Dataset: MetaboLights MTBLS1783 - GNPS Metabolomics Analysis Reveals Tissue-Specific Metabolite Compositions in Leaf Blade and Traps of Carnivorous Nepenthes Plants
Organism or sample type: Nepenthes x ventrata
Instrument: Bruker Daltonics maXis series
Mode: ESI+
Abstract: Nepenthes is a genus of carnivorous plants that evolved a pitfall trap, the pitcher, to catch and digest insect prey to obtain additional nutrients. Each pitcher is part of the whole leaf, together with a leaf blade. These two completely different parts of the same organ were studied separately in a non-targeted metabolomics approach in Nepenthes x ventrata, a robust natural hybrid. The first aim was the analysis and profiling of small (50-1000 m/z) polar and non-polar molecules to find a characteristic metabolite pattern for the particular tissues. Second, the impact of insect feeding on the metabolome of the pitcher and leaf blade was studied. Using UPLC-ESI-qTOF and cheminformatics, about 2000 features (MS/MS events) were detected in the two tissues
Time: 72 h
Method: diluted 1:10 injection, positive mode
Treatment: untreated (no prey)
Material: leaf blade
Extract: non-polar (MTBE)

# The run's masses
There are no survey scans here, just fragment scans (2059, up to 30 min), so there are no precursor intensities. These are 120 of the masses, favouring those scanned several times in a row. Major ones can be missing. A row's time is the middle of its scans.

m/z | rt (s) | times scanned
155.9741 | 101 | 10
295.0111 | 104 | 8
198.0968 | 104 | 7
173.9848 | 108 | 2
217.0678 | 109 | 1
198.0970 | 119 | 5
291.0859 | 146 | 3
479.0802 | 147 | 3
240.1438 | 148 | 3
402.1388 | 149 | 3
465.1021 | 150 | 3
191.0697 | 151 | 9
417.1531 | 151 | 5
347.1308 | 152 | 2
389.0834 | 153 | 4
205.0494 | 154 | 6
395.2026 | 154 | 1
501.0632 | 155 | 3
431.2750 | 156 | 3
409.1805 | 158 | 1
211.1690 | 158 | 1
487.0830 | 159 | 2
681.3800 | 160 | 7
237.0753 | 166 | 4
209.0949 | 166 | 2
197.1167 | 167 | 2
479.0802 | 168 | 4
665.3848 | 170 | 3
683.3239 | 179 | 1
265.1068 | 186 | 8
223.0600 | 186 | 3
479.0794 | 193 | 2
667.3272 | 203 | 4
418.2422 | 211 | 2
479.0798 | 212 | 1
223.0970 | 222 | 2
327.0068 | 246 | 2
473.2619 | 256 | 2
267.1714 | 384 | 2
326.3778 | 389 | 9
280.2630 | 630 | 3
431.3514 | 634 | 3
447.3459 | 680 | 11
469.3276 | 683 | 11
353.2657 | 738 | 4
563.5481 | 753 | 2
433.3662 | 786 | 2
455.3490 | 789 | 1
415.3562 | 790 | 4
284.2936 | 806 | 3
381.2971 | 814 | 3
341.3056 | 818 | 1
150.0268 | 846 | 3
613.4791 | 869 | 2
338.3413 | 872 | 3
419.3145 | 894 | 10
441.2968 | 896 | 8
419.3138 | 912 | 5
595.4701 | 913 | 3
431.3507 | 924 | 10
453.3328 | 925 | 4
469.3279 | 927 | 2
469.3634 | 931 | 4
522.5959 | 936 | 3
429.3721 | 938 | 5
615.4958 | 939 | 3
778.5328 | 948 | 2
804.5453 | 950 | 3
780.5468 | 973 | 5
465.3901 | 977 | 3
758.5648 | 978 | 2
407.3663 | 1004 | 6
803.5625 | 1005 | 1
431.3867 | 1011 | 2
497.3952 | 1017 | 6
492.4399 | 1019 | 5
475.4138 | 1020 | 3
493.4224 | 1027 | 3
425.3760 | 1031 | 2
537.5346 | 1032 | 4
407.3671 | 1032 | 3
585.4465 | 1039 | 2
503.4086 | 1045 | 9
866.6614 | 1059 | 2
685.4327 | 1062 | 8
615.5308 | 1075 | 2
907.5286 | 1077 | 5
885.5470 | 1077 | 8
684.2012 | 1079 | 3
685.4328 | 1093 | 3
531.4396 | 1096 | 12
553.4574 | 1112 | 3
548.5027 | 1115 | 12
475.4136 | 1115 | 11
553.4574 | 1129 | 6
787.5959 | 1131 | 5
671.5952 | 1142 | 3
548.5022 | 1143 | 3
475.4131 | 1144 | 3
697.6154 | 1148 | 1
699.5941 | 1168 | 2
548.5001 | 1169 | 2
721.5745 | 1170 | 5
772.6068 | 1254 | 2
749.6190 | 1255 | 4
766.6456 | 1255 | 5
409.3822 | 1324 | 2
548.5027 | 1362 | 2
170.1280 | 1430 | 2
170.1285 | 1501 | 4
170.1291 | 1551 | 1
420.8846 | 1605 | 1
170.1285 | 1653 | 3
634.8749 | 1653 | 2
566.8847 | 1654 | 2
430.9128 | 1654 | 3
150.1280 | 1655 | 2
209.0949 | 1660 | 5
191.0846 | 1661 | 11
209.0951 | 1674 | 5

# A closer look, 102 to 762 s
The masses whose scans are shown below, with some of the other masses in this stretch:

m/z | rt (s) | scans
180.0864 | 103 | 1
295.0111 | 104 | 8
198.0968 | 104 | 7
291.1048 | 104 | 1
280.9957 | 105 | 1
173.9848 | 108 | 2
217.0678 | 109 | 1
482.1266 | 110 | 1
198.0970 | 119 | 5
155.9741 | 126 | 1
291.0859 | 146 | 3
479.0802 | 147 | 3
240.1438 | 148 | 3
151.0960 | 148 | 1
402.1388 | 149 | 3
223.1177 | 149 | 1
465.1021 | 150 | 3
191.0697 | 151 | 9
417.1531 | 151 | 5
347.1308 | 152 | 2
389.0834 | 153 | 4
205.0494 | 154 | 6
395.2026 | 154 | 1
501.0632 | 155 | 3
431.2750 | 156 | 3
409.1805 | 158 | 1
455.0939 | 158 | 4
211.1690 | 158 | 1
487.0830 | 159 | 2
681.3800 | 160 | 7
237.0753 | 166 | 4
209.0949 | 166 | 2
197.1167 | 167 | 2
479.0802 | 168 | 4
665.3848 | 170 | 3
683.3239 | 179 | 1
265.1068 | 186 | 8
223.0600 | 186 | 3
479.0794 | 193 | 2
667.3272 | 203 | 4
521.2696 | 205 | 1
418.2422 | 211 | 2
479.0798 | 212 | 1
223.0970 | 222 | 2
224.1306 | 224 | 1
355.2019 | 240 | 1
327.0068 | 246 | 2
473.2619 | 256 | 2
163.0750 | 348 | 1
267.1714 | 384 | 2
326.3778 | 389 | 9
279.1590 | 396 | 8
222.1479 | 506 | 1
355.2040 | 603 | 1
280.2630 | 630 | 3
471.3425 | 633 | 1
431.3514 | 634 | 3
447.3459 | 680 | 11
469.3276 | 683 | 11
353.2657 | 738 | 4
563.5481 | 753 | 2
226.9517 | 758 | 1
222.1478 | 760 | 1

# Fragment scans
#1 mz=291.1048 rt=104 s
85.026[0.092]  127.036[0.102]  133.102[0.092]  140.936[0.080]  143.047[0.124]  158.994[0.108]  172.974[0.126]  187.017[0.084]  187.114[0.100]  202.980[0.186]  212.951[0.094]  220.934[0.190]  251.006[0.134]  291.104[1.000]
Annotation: Small ions: 133.102 C10H13+.

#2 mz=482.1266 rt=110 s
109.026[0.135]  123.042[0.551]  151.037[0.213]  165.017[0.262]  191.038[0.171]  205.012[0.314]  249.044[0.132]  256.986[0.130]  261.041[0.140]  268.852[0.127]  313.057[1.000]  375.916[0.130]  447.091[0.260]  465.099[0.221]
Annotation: Mass differences fit NH3 to 465.099, H2O + NH3 to 447.091.

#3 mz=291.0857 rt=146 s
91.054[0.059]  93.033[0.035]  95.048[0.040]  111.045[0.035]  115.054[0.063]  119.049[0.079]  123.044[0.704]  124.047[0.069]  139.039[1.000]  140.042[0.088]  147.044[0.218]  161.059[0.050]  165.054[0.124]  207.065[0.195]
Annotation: C15H14O6, seen as [M+H]+. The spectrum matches epicatechin, OC1Cc2c(O)cc(O)cc2OC1c1ccc(O)c(O)c1 (MSI level 2). The isomer 3`,4,4`,5,7-Pentahydroxyflavan (Oc1cc(O)c2c(c1)OC(c1ccc(O)c(O)c1)CC2O) fits about as well.
Assigned peaks: 91.054: C7H7+ | 93.033: C6H5O+ (C9H10O5 lost) | 95.048: C6H7O+ (C9H8O5 lost) | 111.045: C6H7O2+ (C9H8O4 lost) | 115.054: C9H7+ (C6H8O6 lost) | 119.049: C8H7O+ (C7H8O5 lost) | 123.044: C7H7O2+ (C8H8O4 lost) | 139.039: C7H7O3+ (C8H8O3 lost) | 147.044: C9H7O2+ (C6H8O4 lost) | 161.059: C10H9O2+ (C5H6O4 lost) | 165.054: C9H9O3+ (C6H6O3 lost) | 207.065: C11H11O4+ (C4H4O2 lost)

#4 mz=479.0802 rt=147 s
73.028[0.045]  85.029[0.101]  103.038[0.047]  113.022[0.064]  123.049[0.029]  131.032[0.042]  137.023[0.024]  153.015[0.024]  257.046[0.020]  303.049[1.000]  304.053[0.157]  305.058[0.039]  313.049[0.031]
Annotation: [M+H]+ of C21H18O13. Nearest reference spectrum Quercetin-3-O-glucuronide, O=C(O)C1OC(Oc2c(-c3ccc(O)c(O)c3)oc3cc(O)cc(O)c3c2=O)C(O)C(O)C1O; the fit is partial, so an isomer is as likely. Compound class: Phenylpropanoids and polyketides > Flavonoids.
Assigned peaks: 73.028: C3H5O2+ | 85.029: C4H5O2+ | 103.038: C4H7O3+ | 113.022: C5H5O3+ | 137.023: C7H5O3+ | 257.046: C14H9O5+ | 303.049: C15H11O7+ (C6H8O6 lost)

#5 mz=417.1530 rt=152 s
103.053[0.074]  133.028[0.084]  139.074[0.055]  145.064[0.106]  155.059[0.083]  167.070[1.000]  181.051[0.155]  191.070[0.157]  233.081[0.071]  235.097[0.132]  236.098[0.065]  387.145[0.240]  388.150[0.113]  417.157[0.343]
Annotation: Ion formula probably C22H25O8+. Estimated probability 0.57.
Assigned peaks: 133.028: C8H5O2+ | 139.074: C8H11O2+ | 145.064: C10H9O+ | 167.070: C9H11O3+ | 191.070: C11H11O3+ | 233.081: C13H13O4+ (C9H12O4 lost) | 235.097: C13H15O4+ (C9H10O4 lost) | 387.145: C21H23O7+ (CH2O lost) | 417.157: C22H25O8+ precursor

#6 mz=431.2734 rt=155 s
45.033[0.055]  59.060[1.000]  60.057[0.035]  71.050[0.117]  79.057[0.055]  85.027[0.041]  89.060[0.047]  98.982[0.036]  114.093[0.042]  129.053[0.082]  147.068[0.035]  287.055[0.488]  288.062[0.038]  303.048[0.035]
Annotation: Small ions: 71.050 C4H7O+, 59.060 C2H7N2+, 45.033 C2H5O+.

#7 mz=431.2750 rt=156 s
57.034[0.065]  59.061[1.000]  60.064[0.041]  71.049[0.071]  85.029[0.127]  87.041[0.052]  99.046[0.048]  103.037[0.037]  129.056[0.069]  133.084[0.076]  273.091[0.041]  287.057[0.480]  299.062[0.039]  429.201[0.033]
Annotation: Small ions: 85.029 C4H5O2+, 59.061 C2H7N2+, 57.034 C3H5O+.

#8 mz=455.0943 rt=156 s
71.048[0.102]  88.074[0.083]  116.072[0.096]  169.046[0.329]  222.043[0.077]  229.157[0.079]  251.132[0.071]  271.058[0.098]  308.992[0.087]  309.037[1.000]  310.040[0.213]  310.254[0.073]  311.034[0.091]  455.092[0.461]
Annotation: Ion formula probably C21H20NaO10+. Estimated probability 0.85.
Assigned peaks: 71.048: C4H7O+ | 169.046: C6H10NaO4+ | 309.037: C15H10NaO6+ (C6H10O4 lost) | 455.092: C21H20NaO10+ precursor

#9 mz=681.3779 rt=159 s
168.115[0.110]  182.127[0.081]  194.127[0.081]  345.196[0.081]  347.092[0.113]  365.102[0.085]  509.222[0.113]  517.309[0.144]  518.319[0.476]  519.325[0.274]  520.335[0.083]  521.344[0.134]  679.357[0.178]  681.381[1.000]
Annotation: Ion formula probably C34H58NaO12+. A better scan would help confirm this.

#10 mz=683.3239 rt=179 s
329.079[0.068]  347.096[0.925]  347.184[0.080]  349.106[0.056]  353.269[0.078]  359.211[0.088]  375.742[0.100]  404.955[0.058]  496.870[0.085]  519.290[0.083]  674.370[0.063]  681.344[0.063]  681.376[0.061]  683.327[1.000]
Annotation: Ion formula probably C32H52NaO14+. A better scan would help confirm this. Estimated probability 0.89.
Assigned peaks: 353.269: C21H37O4+ | 519.290: C27H44NaO8+ (C5H8O6 lost) | 683.327: C32H52NaO14+ precursor

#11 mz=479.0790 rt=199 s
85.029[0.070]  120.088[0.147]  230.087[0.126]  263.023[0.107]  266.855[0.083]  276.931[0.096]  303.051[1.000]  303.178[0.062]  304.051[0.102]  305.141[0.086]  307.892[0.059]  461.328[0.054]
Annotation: [M+H]+ of C21H18O13; a weak lead is Quercetin-3-O-glucuronide, O=C(O)C1OC(Oc2c(-c3ccc(O)c(O)c3)oc3cc(O)cc(O)c3c2=O)C(O)C(O)C1O or something close to it. Estimated probability 0.60. Class: Flavonoids.
Possible structures for C21H18O13 [M+H]+ (probability): Quercetin-3-O-glucuronide, O=C(O)C1OC(Oc2c(-c3ccc(O)c(O)c3)oc3cc(O)cc(O)c3c2=O)C(O)C(O)C1O: 39% | other: 61%
Assigned peaks: 85.029: C4H5O2+ | 303.051: C15H11O7+ (C6H8O6 lost)

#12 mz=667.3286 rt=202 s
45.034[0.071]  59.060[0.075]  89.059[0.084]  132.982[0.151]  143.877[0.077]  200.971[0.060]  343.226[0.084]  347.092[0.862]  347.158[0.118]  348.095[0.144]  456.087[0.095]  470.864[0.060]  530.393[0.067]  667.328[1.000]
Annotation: Small ions: 89.059 C4H9O2+, 59.060 C2H7N2+, 45.034 C2H5O+.

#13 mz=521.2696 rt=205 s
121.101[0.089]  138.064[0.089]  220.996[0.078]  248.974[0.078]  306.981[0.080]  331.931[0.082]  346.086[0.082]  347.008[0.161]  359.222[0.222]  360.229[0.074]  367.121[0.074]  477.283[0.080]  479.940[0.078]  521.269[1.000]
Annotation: Ion formula probably C26H42NaO9+.

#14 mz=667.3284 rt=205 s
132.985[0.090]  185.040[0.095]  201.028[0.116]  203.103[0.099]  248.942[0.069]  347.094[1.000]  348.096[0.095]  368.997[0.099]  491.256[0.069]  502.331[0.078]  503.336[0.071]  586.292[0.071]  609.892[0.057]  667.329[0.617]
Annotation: Ion formula probably C32H52NaO13+. Estimated probability 0.67.
Assigned peaks: 185.040: C6H10NaO5+ | 203.103: C11H16NaO2+ | 667.329: C32H52NaO13+ precursor

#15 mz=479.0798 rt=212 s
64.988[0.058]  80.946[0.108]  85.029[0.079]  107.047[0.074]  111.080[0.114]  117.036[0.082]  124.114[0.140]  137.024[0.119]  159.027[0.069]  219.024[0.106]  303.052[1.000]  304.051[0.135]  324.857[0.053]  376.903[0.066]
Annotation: Mass differences fit C6H8O6 to 303.052. Small ions: 85.029 C4H5O2+.

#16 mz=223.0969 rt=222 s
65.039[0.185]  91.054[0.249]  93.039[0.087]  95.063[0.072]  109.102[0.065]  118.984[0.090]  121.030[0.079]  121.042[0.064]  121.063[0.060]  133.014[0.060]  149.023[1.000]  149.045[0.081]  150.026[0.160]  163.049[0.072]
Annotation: Ion C12H15O4+, likely [M+H]+ of C12H14O4; structure open. Estimated probability 0.90. Class: Benzene and substituted derivatives.
Possible structures for C12H14O4 [M+H]+ (probability): Diethyl phthalate, CCOC(=O)c1ccccc1C(=O)OCC: 39% | Monobutyl phthalate, CCCCOC(=O)c1ccccc1C(=O)O: 14% | other: 47%
Assigned peaks: 65.039: C5H5+ (C7H10O4 lost) | 91.054: C7H7+ (C5H8O4 lost) | 109.102: C8H13+ (C4H2O4 lost) | 149.023: C8H5O3+ (C4H10O lost)

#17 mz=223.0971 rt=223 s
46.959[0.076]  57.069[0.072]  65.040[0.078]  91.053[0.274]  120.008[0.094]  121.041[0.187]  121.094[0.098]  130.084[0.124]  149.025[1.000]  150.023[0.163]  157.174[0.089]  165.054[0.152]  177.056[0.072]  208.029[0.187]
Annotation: Ion formula probably C12H15O4+. A better scan would help confirm this.

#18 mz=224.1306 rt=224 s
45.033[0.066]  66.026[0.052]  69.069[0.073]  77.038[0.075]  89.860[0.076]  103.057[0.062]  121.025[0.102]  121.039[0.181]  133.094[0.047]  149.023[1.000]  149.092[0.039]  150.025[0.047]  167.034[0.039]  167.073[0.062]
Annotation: Small ions: 45.033 C2H5O+.

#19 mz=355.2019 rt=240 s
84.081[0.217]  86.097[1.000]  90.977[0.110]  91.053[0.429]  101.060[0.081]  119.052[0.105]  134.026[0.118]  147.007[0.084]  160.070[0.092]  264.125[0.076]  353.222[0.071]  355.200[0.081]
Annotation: Small ions: 86.097 C5H12N+, 84.081 C5H10N+.

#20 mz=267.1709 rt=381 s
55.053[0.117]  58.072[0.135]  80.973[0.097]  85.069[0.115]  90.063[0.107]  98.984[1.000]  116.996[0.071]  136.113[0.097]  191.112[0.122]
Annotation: Ion C12H28O4P+, likely [M+H]+ of C12H27O4P; structure open. Estimated probability 0.87.
Possible structures for C12H27O4P [M+H]+ (probability): Triisobutyl phosphate, CC(C)COP(=O)(OCC(C)C)OCC(C)C: 12% | Tributyl phosphate, CCCCOP(=O)(OCCCC)OCCCC: 6% | other: 82%
Assigned peaks: 55.053: C4H7+ | 80.973: H2O3P+ (C12H26O lost) | 98.984: H4O4P+ (C12H24 lost)

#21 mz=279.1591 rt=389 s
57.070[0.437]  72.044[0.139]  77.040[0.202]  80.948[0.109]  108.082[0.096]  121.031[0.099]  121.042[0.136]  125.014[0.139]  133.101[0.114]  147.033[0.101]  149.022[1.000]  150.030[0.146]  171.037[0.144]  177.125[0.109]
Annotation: Ion C16H23O4+, likely [M+H]+ of C16H22O4; structure open. Estimated probability 0.90. Class: Benzene and substituted derivatives.
Possible structures for C16H22O4 [M+H]+ (probability): Dibutyl phthalate, CCCCOC(=O)c1ccccc1C(=O)OCCCC: 26% | O=C1CCC2(CC1)OOC1(O2)C2CC3CC(C2)CC1C3: 12% | Diisobutyl phthalate, CC(C)COC(=O)c1ccccc1C(=O)OCC(C)C: 7% | other: 55%
Assigned peaks: 57.070: C4H9+ | 77.040: C6H5+ | 133.101: C10H13+ (C6H10O4 lost) | 149.022: C8H5O3+ (C8H18O lost) | 150.030: C8H6O3+•

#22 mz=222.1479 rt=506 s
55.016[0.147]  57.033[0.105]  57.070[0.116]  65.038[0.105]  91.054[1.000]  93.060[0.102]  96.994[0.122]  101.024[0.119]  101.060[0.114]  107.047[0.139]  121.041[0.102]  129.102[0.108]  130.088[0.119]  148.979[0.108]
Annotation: Ion formula C13H20NO2+; adduct and structure open. Estimated probability 0.93. Class: Benzene and substituted derivatives.
Assigned peaks: 57.033: C3H5O+ (C10H15NO lost) | 57.070: C4H9+ (C9H11NO2 lost) | 65.038: C5H5+ (C8H15NO2 lost) | 91.054: C7H7+ (C6H13NO2 lost) | 101.060: C5H9O2+ (C8H11N lost)

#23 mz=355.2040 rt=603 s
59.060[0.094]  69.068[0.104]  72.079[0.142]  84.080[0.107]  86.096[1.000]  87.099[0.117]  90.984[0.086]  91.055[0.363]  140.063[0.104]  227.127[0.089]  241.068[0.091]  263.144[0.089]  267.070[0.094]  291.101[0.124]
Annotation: Small ions: 86.096 C5H12N+, 84.080 C5H10N+, 59.060 C2H7N2+.

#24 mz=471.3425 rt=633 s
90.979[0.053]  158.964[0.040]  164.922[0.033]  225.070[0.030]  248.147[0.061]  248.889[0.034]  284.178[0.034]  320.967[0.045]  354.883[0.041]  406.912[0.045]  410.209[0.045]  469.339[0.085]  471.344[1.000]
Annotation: Ion formula probably C30H47O4+. A better scan would help confirm this.

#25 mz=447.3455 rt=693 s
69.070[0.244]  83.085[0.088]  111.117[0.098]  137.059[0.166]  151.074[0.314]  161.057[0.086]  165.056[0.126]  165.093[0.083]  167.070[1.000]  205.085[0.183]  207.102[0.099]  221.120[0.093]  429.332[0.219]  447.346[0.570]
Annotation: Ion formula C28H47O4+; adduct and structure open. Estimated probability 0.91.
Assigned peaks: 69.070: C5H9+ | 83.085: C6H11+ | 111.117: C8H15+ | 137.059: C8H9O2+ | 151.074: C9H11O2+ | 167.070: C9H11O3+ | 205.085: C12H13O3+ | 207.102: C12H15O3+ | 429.332: C28H45O3+ (H2O lost) | 447.346: C28H47O4+ precursor

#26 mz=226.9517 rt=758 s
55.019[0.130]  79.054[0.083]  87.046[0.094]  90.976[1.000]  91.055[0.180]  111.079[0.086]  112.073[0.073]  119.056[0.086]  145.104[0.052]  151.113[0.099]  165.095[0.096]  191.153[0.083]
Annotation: Unknown.

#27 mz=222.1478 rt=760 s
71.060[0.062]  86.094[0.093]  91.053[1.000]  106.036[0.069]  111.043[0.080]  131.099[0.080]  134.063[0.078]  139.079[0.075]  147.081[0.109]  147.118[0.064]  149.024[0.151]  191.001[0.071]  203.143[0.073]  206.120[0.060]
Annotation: Ion formula C13H20NO2+; adduct and structure open. Estimated probability 0.96.
Assigned peaks: 91.053: C7H7+ (C6H13NO2 lost) | 111.043: C6H7O2+ (C7H13N lost) | 147.081: C10H11O+ (C3H9NO lost)

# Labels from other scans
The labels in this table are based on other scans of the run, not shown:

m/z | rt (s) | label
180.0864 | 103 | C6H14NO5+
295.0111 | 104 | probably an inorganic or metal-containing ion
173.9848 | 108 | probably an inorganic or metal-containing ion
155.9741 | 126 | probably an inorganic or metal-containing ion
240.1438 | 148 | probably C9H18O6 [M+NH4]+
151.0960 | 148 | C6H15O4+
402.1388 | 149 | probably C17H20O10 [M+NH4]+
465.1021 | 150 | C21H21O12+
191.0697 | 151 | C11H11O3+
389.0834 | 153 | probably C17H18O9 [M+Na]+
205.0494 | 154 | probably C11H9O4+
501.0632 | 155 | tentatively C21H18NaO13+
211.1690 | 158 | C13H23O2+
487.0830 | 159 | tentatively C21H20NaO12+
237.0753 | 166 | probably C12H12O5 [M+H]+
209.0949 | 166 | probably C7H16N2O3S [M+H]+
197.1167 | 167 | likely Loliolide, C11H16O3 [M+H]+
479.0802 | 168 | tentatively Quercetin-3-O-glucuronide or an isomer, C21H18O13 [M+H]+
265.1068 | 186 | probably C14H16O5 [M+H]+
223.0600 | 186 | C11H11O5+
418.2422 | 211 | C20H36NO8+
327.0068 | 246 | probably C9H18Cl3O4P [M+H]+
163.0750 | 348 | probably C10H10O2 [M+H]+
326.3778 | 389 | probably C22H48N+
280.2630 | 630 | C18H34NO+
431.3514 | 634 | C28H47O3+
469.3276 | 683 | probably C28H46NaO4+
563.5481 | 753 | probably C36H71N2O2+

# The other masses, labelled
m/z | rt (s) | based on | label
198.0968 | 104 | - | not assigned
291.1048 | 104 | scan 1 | not assigned
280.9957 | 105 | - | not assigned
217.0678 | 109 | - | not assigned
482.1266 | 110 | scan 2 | not assigned
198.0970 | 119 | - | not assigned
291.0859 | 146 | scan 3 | putatively epicatechin or an isomer, C15H14O6 [M+H]+
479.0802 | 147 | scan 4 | tentatively Quercetin-3-O-glucuronide or an isomer, C21H18O13 [M+H]+
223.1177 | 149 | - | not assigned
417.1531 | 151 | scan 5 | tentatively C22H25O8+
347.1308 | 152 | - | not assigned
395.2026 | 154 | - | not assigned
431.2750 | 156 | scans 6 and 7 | not assigned
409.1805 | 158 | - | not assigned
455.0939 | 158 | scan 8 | tentatively C21H20NaO10+
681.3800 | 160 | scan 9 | tentatively C34H58NaO12+
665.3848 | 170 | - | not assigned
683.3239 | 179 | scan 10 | tentatively C32H52NaO14+
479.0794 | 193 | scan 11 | tentatively Quercetin-3-O-glucuronide or an isomer, C21H18O13 [M+H]+
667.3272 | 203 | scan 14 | tentatively C32H52NaO13+
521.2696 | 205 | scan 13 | tentatively C26H42NaO9+
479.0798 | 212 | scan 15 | not assigned
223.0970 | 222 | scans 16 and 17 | probably C12H14O4 [M+H]+
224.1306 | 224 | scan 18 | not assigned
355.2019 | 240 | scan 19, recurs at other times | not assigned (perhaps background, or a peak's tail)
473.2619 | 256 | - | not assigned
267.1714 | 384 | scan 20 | probably C12H27O4P [M+H]+
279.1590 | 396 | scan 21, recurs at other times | probably C16H22O4 [M+H]+ (perhaps background, or a peak's tail)
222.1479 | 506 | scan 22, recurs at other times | C13H20NO2+ (perhaps background, or a peak's tail)
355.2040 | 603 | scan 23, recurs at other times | not assigned (perhaps background, or a peak's tail)
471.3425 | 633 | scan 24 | tentatively C30H47O4+
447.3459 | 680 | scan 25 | C28H47O4+
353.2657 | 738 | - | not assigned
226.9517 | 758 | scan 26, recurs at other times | not assigned (perhaps background, or a peak's tail)
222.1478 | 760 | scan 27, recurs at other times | C13H20NO2+ (perhaps background, or a peak's tail)